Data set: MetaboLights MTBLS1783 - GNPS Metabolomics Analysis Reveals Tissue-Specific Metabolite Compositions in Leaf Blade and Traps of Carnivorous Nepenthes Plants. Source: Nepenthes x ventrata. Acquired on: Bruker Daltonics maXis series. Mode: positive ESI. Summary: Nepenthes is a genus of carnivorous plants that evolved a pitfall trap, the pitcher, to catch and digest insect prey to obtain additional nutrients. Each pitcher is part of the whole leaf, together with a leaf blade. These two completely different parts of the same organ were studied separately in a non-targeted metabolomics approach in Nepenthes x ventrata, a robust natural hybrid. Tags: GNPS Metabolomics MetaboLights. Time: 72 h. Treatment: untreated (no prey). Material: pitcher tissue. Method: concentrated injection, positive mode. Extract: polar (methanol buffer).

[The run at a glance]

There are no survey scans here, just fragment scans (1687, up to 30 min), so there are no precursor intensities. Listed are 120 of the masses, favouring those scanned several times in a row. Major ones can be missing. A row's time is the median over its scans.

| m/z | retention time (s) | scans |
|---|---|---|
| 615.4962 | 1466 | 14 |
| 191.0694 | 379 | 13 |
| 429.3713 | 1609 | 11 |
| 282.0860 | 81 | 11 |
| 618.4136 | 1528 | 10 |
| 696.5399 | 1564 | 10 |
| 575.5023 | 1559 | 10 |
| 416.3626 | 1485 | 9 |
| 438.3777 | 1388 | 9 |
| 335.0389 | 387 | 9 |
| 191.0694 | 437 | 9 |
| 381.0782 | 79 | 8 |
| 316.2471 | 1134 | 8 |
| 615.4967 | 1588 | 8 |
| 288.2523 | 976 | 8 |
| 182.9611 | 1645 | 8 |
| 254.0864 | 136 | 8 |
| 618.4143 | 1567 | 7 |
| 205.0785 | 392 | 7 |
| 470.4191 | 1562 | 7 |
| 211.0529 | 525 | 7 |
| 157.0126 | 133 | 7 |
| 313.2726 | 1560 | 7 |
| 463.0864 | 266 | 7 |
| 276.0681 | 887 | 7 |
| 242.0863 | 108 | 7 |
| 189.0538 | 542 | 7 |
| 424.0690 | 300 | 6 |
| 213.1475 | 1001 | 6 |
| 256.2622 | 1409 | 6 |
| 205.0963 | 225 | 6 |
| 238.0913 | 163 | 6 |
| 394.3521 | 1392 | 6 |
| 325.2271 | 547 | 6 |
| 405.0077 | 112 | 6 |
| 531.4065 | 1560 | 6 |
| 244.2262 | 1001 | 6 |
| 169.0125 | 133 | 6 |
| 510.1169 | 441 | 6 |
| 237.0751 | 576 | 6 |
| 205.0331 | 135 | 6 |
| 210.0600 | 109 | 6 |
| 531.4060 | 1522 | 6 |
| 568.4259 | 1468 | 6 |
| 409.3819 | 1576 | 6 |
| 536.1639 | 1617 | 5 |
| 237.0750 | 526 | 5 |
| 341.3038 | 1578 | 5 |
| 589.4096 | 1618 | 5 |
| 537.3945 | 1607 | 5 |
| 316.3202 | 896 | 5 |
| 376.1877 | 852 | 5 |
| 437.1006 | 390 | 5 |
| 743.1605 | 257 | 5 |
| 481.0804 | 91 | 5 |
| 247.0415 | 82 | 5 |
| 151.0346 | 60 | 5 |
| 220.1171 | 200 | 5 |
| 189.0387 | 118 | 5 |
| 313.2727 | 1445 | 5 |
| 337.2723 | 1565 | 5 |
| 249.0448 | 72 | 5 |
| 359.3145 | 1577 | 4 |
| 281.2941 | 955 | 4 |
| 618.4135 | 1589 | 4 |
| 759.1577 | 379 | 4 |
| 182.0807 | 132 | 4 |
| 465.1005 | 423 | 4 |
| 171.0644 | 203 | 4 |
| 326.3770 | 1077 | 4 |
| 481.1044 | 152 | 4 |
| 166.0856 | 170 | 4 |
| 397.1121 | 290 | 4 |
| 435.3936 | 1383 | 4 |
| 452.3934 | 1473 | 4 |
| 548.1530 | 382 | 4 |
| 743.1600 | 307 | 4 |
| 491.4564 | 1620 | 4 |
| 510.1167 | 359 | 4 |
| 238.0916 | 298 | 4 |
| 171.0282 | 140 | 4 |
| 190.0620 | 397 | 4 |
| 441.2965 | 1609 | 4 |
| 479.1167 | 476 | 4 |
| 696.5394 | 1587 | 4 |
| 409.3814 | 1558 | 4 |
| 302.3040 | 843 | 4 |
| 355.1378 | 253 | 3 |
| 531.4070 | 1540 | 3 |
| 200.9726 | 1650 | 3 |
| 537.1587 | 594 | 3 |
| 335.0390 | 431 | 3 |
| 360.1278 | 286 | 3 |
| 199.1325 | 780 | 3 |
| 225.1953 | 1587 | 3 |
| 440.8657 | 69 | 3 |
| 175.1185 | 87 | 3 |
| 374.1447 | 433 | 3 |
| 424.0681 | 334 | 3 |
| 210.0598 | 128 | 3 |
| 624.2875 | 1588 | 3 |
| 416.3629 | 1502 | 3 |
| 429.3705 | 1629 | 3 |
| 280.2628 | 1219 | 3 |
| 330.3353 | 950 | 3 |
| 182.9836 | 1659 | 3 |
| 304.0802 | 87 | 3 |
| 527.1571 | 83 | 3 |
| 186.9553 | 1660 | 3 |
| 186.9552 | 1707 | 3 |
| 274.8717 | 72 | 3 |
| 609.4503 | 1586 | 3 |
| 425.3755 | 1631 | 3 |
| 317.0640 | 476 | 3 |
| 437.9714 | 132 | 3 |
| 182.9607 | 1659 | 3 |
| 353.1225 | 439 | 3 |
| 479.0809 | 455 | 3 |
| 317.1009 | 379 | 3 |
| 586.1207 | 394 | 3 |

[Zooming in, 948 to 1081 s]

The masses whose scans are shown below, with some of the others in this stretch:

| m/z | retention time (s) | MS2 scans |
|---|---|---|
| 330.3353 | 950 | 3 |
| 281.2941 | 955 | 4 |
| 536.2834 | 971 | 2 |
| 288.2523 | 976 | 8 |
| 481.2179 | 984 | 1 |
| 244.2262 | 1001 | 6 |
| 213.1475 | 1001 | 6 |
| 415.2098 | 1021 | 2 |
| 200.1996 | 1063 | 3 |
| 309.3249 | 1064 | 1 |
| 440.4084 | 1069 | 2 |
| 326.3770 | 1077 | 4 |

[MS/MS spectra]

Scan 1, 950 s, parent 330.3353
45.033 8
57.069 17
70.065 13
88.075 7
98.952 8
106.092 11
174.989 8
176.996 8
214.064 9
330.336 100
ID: Ion formula probably C20H44NO2+.

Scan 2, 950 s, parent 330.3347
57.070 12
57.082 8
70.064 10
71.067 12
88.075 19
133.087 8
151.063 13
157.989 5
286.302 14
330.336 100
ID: Ion formula probably C20H44NO2+.

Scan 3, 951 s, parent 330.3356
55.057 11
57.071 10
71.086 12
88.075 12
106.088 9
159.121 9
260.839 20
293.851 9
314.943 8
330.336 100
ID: Composition C20H44NO2+; not identified further. A better scan would help confirm this.

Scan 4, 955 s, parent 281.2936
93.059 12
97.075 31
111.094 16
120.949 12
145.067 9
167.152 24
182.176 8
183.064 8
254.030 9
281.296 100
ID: Composition C18H37N2+; not identified further. A better scan would help confirm this.

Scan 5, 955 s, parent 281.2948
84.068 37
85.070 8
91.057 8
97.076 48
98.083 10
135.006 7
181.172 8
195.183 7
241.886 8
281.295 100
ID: Ion formula probably C18H37N2+. A better scan would help confirm this.
Peak formulas, by exact mass: m/z 97.076 C5H9N2+ (C13H28 lost) | m/z 281.295 C18H37N2+ precursor

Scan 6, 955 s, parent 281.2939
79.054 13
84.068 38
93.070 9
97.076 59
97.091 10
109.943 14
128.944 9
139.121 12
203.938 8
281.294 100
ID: Ion formula probably C18H37N2+.
Peak formulas, by exact mass: m/z 79.054 C6H7+ | m/z 93.070 C7H9+ | m/z 97.076 C5H9N2+ (C13H28 lost) | m/z 139.121 C8H15N2+ (C10H22 lost) | m/z 281.294 C18H37N2+ precursor
Ranked candidates for C18H36N2 [M+H]+: 2-pentadecyl-4,5-dihydro-1H-imidazole, CCCCCCCCCCCCCCCC1=NCCN1 (42%) | not listed (58%)

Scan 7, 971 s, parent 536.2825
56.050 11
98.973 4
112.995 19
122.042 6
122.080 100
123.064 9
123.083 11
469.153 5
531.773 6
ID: Low-mass fragments fit 122.080 C4H12NO3+, 56.050 C3H6N+.

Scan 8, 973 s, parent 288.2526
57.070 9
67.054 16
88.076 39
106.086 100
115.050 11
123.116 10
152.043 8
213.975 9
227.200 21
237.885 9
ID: [M+H]+ of C16H33NO3: Lauryl diethanolamide, CCCCCCCCCCCC(=O)N(CCO)CCO, or an isomer much like it. Class: Fatty Acyls.
Peak formulas, by exact mass: m/z 57.070 C4H9+ | m/z 67.054 C5H7+ | m/z 88.076 C4H10NO+ | m/z 106.086 C4H12NO2+ (C12H22O lost) | m/z 123.116 C9H15+ | m/z 227.200 C14H27O2+ (C2H7NO lost)
Ranked candidates for C16H33NO3 [M+H]+: Lauryl diethanolamide, CCCCCCCCCCCC(=O)N(CCO)CCO (15%) | not listed (85%)

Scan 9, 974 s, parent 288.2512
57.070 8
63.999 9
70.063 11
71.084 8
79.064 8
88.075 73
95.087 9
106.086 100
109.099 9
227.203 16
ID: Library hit: Lauryl diethanolamide; C16H33NO3; [M+H]+; CCCCCCCCCCCC(=O)N(CCO)CCO. Branching and double-bond position are not determined by this spectrum. (Fatty Acyls).
Peak formulas, by exact mass: m/z 57.070 C4H9+ | m/z 88.075 C4H10NO+ | m/z 106.086 C4H12NO2+ (C12H22O lost)

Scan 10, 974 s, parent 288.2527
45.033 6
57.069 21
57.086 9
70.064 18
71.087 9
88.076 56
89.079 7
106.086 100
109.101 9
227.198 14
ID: C16H33NO3, seen as [M+H]+. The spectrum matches Lauryl diethanolamide, CCCCCCCCCCCC(=O)N(CCO)CCO (MSI level 2). Branching and double-bond position are not determined by this spectrum.
Peak formulas, by exact mass: m/z 57.069 C4H9+ | m/z 70.064 C4H8N+ | m/z 71.087 C5H11+ | m/z 88.076 C4H10NO+ | m/z 106.086 C4H12NO2+ (C12H22O lost) | m/z 109.101 C8H13+

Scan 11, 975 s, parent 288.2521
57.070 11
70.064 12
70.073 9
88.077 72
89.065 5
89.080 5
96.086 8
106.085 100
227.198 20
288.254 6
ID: Level 2: Lauryl diethanolamide | C16H33NO3 | [M+H]+ | CCCCCCCCCCCC(=O)N(CCO)CCO Chain isomers are possible.
Peak formulas, by exact mass: m/z 57.070 C4H9+ | m/z 70.064 C4H8N+ | m/z 88.077 C4H10NO+ | m/z 106.085 C4H12NO2+ (C12H22O lost) | m/z 227.198 C14H27O2+ (C2H7NO lost) | m/z 288.254 C16H34NO3+ precursor

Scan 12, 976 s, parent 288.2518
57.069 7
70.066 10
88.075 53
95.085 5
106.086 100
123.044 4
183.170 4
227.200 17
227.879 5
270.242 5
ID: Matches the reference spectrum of Lauryl diethanolamide. Formula C16H33NO3, ion [M+H]+, structure CCCCCCCCCCCC(=O)N(CCO)CCO. The spectrum does not place double bonds or branches.
Peak formulas, by exact mass: m/z 57.069 C4H9+ | m/z 70.066 C4H8N+ | m/z 88.075 C4H10NO+ | m/z 95.085 C7H11+ | m/z 106.086 C4H12NO2+ (C12H22O lost) | m/z 227.200 C14H27O2+ (C2H7NO lost) | m/z 270.242 C16H32NO2+ (H2O lost)

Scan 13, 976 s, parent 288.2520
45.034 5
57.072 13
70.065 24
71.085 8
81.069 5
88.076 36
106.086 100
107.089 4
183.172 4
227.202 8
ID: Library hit: Lauryl diethanolamide; C16H33NO3; [M+H]+; CCCCCCCCCCCC(=O)N(CCO)CCO. Chain, branch and double-bond positions are not determined. Belongs to Lipids and lipid-like molecules > Fatty Acyls.
Peak formulas, by exact mass: m/z 70.065 C4H8N+ | m/z 71.085 C5H11+ | m/z 81.069 C6H9+ | m/z 88.076 C4H10NO+ | m/z 106.086 C4H12NO2+ (C12H22O lost) | m/z 227.202 C14H27O2+ (C2H7NO lost)

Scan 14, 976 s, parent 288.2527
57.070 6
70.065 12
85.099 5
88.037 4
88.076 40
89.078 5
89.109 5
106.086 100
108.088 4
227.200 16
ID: [M+H]+ of Lauryl diethanolamide (C16H33NO3); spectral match. CCCCCCCCCCCC(=O)N(CCO)CCO Chain isomers are possible.
Peak formulas, by exact mass: m/z 57.070 C4H9+ | m/z 70.065 C4H8N+ | m/z 88.076 C4H10NO+ | m/z 106.086 C4H12NO2+ (C12H22O lost) | m/z 227.200 C14H27O2+ (C2H7NO lost)

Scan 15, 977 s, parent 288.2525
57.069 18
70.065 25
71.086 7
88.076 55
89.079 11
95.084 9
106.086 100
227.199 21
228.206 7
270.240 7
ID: Putatively Lauryl diethanolamide (C16H33NO3, [M+H]+): OCCN(CCO)C(=O)CCCCCCCCCCC Chain isomers are possible.
Peak formulas, by exact mass: m/z 57.069 C4H9+ | m/z 70.065 C4H8N+ | m/z 71.086 C5H11+ | m/z 88.076 C4H10NO+ | m/z 95.084 C7H11+ | m/z 106.086 C4H12NO2+ (C12H22O lost) | m/z 227.199 C14H27O2+ (C2H7NO lost) | m/z 270.240 C16H32NO2+ (H2O lost)

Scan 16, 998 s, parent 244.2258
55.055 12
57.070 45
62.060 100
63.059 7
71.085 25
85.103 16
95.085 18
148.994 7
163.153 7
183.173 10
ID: N-acylethanolamine; NAE 12:0; C14H29NO2; [M+H]+.
Peak formulas, by exact mass: m/z 55.055 C4H7+ (C10H23NO2 lost) | m/z 57.070 C4H9+ (C10H21NO2 lost) | m/z 62.060 C2H8NO+ (C12H22O lost) | m/z 71.085 C5H11+ (C9H19NO2 lost) | m/z 95.085 C7H11+ | m/z 183.173 C12H23O+ (C2H7NO lost)

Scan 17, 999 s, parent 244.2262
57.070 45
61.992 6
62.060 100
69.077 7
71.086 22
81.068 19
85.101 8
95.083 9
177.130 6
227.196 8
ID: Fragments are those of a N-acylethanolamine. Mass fits NAE 12:0, C14H29NO2, as [M+H]+.
Peak formulas, by exact mass: m/z 57.070 C4H9+ (C10H21NO2 lost) | m/z 62.060 C2H8NO+ (C12H22O lost) | m/z 71.086 C5H11+ (C9H19NO2 lost) | m/z 81.068 C6H9+ | m/z 85.101 C6H13+ (C8H17NO2 lost)

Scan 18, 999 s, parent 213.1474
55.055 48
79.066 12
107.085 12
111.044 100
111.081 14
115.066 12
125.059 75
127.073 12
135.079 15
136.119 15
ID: Composition C12H21O3+; not identified further.
Peak formulas, by exact mass: m/z 55.055 C4H7+ (C8H14O3 lost) | m/z 107.085 C8H11+ (C4H10O3 lost) | m/z 111.044 C6H7O2+ (C6H14O lost) | m/z 111.081 C7H11O+ (C5H10O2 lost) | m/z 125.059 C7H9O2+ (C5H12O lost) | m/z 135.079 C9H11O+

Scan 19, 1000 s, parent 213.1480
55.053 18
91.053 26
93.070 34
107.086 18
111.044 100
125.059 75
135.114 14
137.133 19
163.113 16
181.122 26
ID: Likely formula C12H20O3 ([M+H]+, ion C12H21O3+).
Peak formulas, by exact mass: m/z 55.053 C4H7+ (C8H14O3 lost) | m/z 91.053 C7H7+ | m/z 93.070 C7H9+ (C5H12O3 lost) | m/z 107.086 C8H11+ (C4H10O3 lost) | m/z 111.044 C6H7O2+ (C6H14O lost) | m/z 125.059 C7H9O2+ (C5H12O lost) | m/z 137.133 C10H17+ (C2H4O3 lost) | m/z 181.122 C11H17O2+ (CH4O lost)

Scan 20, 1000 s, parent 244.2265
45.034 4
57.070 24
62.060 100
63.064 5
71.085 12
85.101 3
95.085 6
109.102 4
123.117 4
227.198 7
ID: N-lauroylethanolamine, C14H29NO2, [M+H]+, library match (level 2). SMILES CCCCCCCCCCCC(=O)NCCO Lipid shorthand: NAE 12:0. Chain, branch and double-bond positions are not determined. Compound class: Organic nitrogen compounds / Organonitrogen compounds.
Peak formulas, by exact mass: m/z 57.070 C4H9+ (C10H21NO2 lost) | m/z 62.060 C2H8NO+ (C12H22O lost) | m/z 71.085 C5H11+ (C9H19NO2 lost) | m/z 95.085 C7H11+ | m/z 109.102 C8H13+

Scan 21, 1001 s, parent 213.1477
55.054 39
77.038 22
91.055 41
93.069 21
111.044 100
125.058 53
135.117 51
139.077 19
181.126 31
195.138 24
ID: Composition C12H21O3+; not identified further. A better scan would help confirm this.
Peak formulas, by exact mass: m/z 55.054 C4H7+ (C8H14O3 lost) | m/z 77.038 C6H5+ | m/z 91.055 C7H7+ | m/z 93.069 C7H9+ (C5H12O3 lost) | m/z 111.044 C6H7O2+ (C6H14O lost) | m/z 135.117 C10H15+ (C2H6O3 lost) | m/z 195.138 C12H19O2+ (H2O lost)
Ranked candidates for C12H20O3 [M+H]+: Dihydrojasmonic Acid, CCCCCC1C(=O)CCC1CC(=O)O (23%) | 3-hexan-2-yl-4-(methoxymethyl)-2H-furan-5-one, CCCCC(C)C1=C(COC)C(=O)OC1 (3%) | not listed (74%)

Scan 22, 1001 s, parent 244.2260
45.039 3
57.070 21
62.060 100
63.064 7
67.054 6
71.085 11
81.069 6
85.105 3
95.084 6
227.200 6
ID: [M+H]+ of N-lauroylethanolamine (C14H29NO2); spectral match. CCCCCCCCCCCC(=O)NCCO Chain isomers are possible. (Organic nitrogen compounds / Organonitrogen compounds).
Peak formulas, by exact mass: m/z 57.070 C4H9+ (C10H21NO2 lost) | m/z 62.060 C2H8NO+ (C12H22O lost) | m/z 67.054 C5H7+ | m/z 71.085 C5H11+ (C9H19NO2 lost) | m/z 81.069 C6H9+ | m/z 95.084 C7H11+ | m/z 227.200 C14H27O2+ (NH3 lost)

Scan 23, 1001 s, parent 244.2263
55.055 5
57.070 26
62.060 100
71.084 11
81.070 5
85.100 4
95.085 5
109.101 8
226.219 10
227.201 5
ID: [M+H]+, C14H29NO2, CCCCCCCCCCCC(=O)NCCO, N-lauroylethanolamine [level 2] Chain, branch and double-bond positions are not determined. (Organic nitrogen compounds / Organonitrogen compounds).
Peak formulas, by exact mass: m/z 55.055 C4H7+ (C10H23NO2 lost) | m/z 57.070 C4H9+ (C10H21NO2 lost) | m/z 62.060 C2H8NO+ (C12H22O lost) | m/z 71.084 C5H11+ (C9H19NO2 lost) | m/z 81.070 C6H9+ | m/z 95.085 C7H11+ | m/z 109.101 C8H13+ | m/z 227.201 C14H27O2+ (NH3 lost)

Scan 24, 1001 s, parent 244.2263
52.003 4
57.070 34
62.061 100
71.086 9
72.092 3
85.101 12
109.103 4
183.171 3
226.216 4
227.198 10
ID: Neutral formula C14H29NO2 ([M+H]+); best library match N-lauroylethanolamine, SMILES CCCCCCCCCCCC(=O)NCCO. Branching and double-bond position are not determined by this spectrum.
Peak formulas, by exact mass: m/z 57.070 C4H9+ (C10H21NO2 lost) | m/z 62.061 C2H8NO+ (C12H22O lost) | m/z 71.086 C5H11+ (C9H19NO2 lost) | m/z 226.216 C14H28NO+ (H2O lost)

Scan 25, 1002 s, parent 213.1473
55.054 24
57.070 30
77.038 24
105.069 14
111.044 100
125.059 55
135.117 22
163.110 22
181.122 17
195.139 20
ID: Likely formula C12H20O3 ([M+H]+, ion C12H21O3+).
Peak formulas, by exact mass: m/z 55.054 C4H7+ (C8H14O3 lost) | m/z 57.070 C4H9+ (C8H12O3 lost) | m/z 77.038 C6H5+ | m/z 105.069 C8H9+ | m/z 111.044 C6H7O2+ (C6H14O lost) | m/z 125.059 C7H9O2+ (C5H12O lost) | m/z 135.117 C10H15+ (C2H6O3 lost) | m/z 163.110 C11H15O+ | m/z 181.122 C11H17O2+ (CH4O lost) | m/z 195.139 C12H19O2+ (H2O lost)

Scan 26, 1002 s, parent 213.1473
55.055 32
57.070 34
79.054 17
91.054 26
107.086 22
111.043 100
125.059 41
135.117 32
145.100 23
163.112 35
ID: Composition C12H21O3+; not identified further.
Peak formulas, by exact mass: m/z 55.055 C4H7+ (C8H14O3 lost) | m/z 57.070 C4H9+ (C8H12O3 lost) | m/z 79.054 C6H7+ (C6H14O3 lost) | m/z 91.054 C7H7+ | m/z 107.086 C8H11+ (C4H10O3 lost) | m/z 111.043 C6H7O2+ (C6H14O lost) | m/z 125.059 C7H9O2+ (C5H12O lost) | m/z 135.117 C10H15+ (C2H6O3 lost) | m/z 145.100 C11H13+ | m/z 163.112 C11H15O+

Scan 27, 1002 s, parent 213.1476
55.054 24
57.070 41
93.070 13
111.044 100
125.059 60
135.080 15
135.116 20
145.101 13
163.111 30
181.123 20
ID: Likely formula C12H20O3 ([M+H]+, ion C12H21O3+).
Peak formulas, by exact mass: m/z 55.054 C4H7+ (C8H14O3 lost) | m/z 57.070 C4H9+ (C8H12O3 lost) | m/z 93.070 C7H9+ (C5H12O3 lost) | m/z 111.044 C6H7O2+ (C6H14O lost) | m/z 125.059 C7H9O2+ (C5H12O lost) | m/z 135.080 C9H11O+ | m/z 135.116 C10H15+ (C2H6O3 lost) | m/z 145.101 C11H13+ | m/z 163.111 C11H15O+ | m/z 181.123 C11H17O2+ (CH4O lost)

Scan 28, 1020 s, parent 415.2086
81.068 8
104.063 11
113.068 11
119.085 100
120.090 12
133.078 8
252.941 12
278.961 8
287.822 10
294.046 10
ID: Ion formula probably C22H32NaO6+.
Peak formulas, by exact mass: m/z 104.063 C8H8+• | m/z 119.085 C9H11+

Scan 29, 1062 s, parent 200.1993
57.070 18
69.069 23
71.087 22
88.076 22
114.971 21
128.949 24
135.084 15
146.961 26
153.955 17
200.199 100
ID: Likely formula C12H25NO ([M+H]+, ion C12H26NO+).

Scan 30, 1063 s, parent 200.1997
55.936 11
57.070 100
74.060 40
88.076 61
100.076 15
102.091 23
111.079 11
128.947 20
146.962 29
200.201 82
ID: Likely formula C12H25NO ([M+H]+, ion C12H26NO+).
Peak formulas, by exact mass: m/z 57.070 C4H9+ (C8H17NO lost) | m/z 74.060 C3H8NO+ (C9H18 lost) | m/z 88.076 C4H10NO+ (C8H16 lost) | m/z 100.076 C5H10NO+ (C7H16 lost) | m/z 102.091 C5H12NO+ (C7H14 lost) | m/z 200.201 C12H26NO+ precursor
Ranked candidates for C12H25NO [M+H]+: Dodecanamide, CCCCCCCCCCCC(N)=O (47%) | not listed (53%)

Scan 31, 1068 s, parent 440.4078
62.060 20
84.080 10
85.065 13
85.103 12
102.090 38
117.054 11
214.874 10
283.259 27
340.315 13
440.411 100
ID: Ion formula probably C27H54NO3+.

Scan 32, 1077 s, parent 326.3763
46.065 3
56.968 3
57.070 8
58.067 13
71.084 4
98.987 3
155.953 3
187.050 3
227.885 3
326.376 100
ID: Composition C22H48N+; not identified further.

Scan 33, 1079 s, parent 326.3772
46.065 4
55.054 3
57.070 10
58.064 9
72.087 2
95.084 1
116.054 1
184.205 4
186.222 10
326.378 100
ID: [M]+ of C22H48N: Didecyl-dimethylammonium, CCCCCCCCCC[N+](C)(C)CCCCCCCCCC, or an isomer much like it. Class: Organonitrogen compounds.
Peak formulas, by exact mass: m/z 46.065 C2H8N+ | m/z 55.054 C4H7+ | m/z 57.070 C4H9+ | m/z 58.064 C3H8N+ | m/z 184.205 C12H26N+ (C10H22 lost) | m/z 186.222 C12H28N+ (C10H20 lost) | m/z 326.378 C22H48N+ precursor

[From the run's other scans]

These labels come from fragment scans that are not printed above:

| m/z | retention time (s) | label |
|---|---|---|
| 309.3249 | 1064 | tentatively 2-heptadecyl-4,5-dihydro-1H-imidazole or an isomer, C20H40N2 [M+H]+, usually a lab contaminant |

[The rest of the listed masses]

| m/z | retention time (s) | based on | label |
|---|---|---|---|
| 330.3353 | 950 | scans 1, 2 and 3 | tentatively C20H44NO2+ |
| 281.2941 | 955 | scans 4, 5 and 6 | probably C18H37N2+ |
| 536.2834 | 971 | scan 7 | no label |
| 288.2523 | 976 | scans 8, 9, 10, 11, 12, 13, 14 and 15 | Lauryl diethanolamide or an isomer, C16H33NO3 [M+H]+, usually a lab contaminant |
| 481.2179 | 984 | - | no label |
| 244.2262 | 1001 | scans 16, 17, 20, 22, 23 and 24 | NAE 12:0, C14H29NO2 [M+H]+ |
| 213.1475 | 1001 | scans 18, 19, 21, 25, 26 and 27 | probably C12H20O3 [M+H]+ |
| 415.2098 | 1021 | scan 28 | tentatively C22H32NaO6+ |
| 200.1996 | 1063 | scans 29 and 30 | probably C12H25NO [M+H]+ |
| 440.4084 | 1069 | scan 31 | tentatively C27H54NO3+ |
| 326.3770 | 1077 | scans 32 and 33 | Didecyl-dimethylammonium or an isomer, C22H48N [M]+, usually a lab contaminant |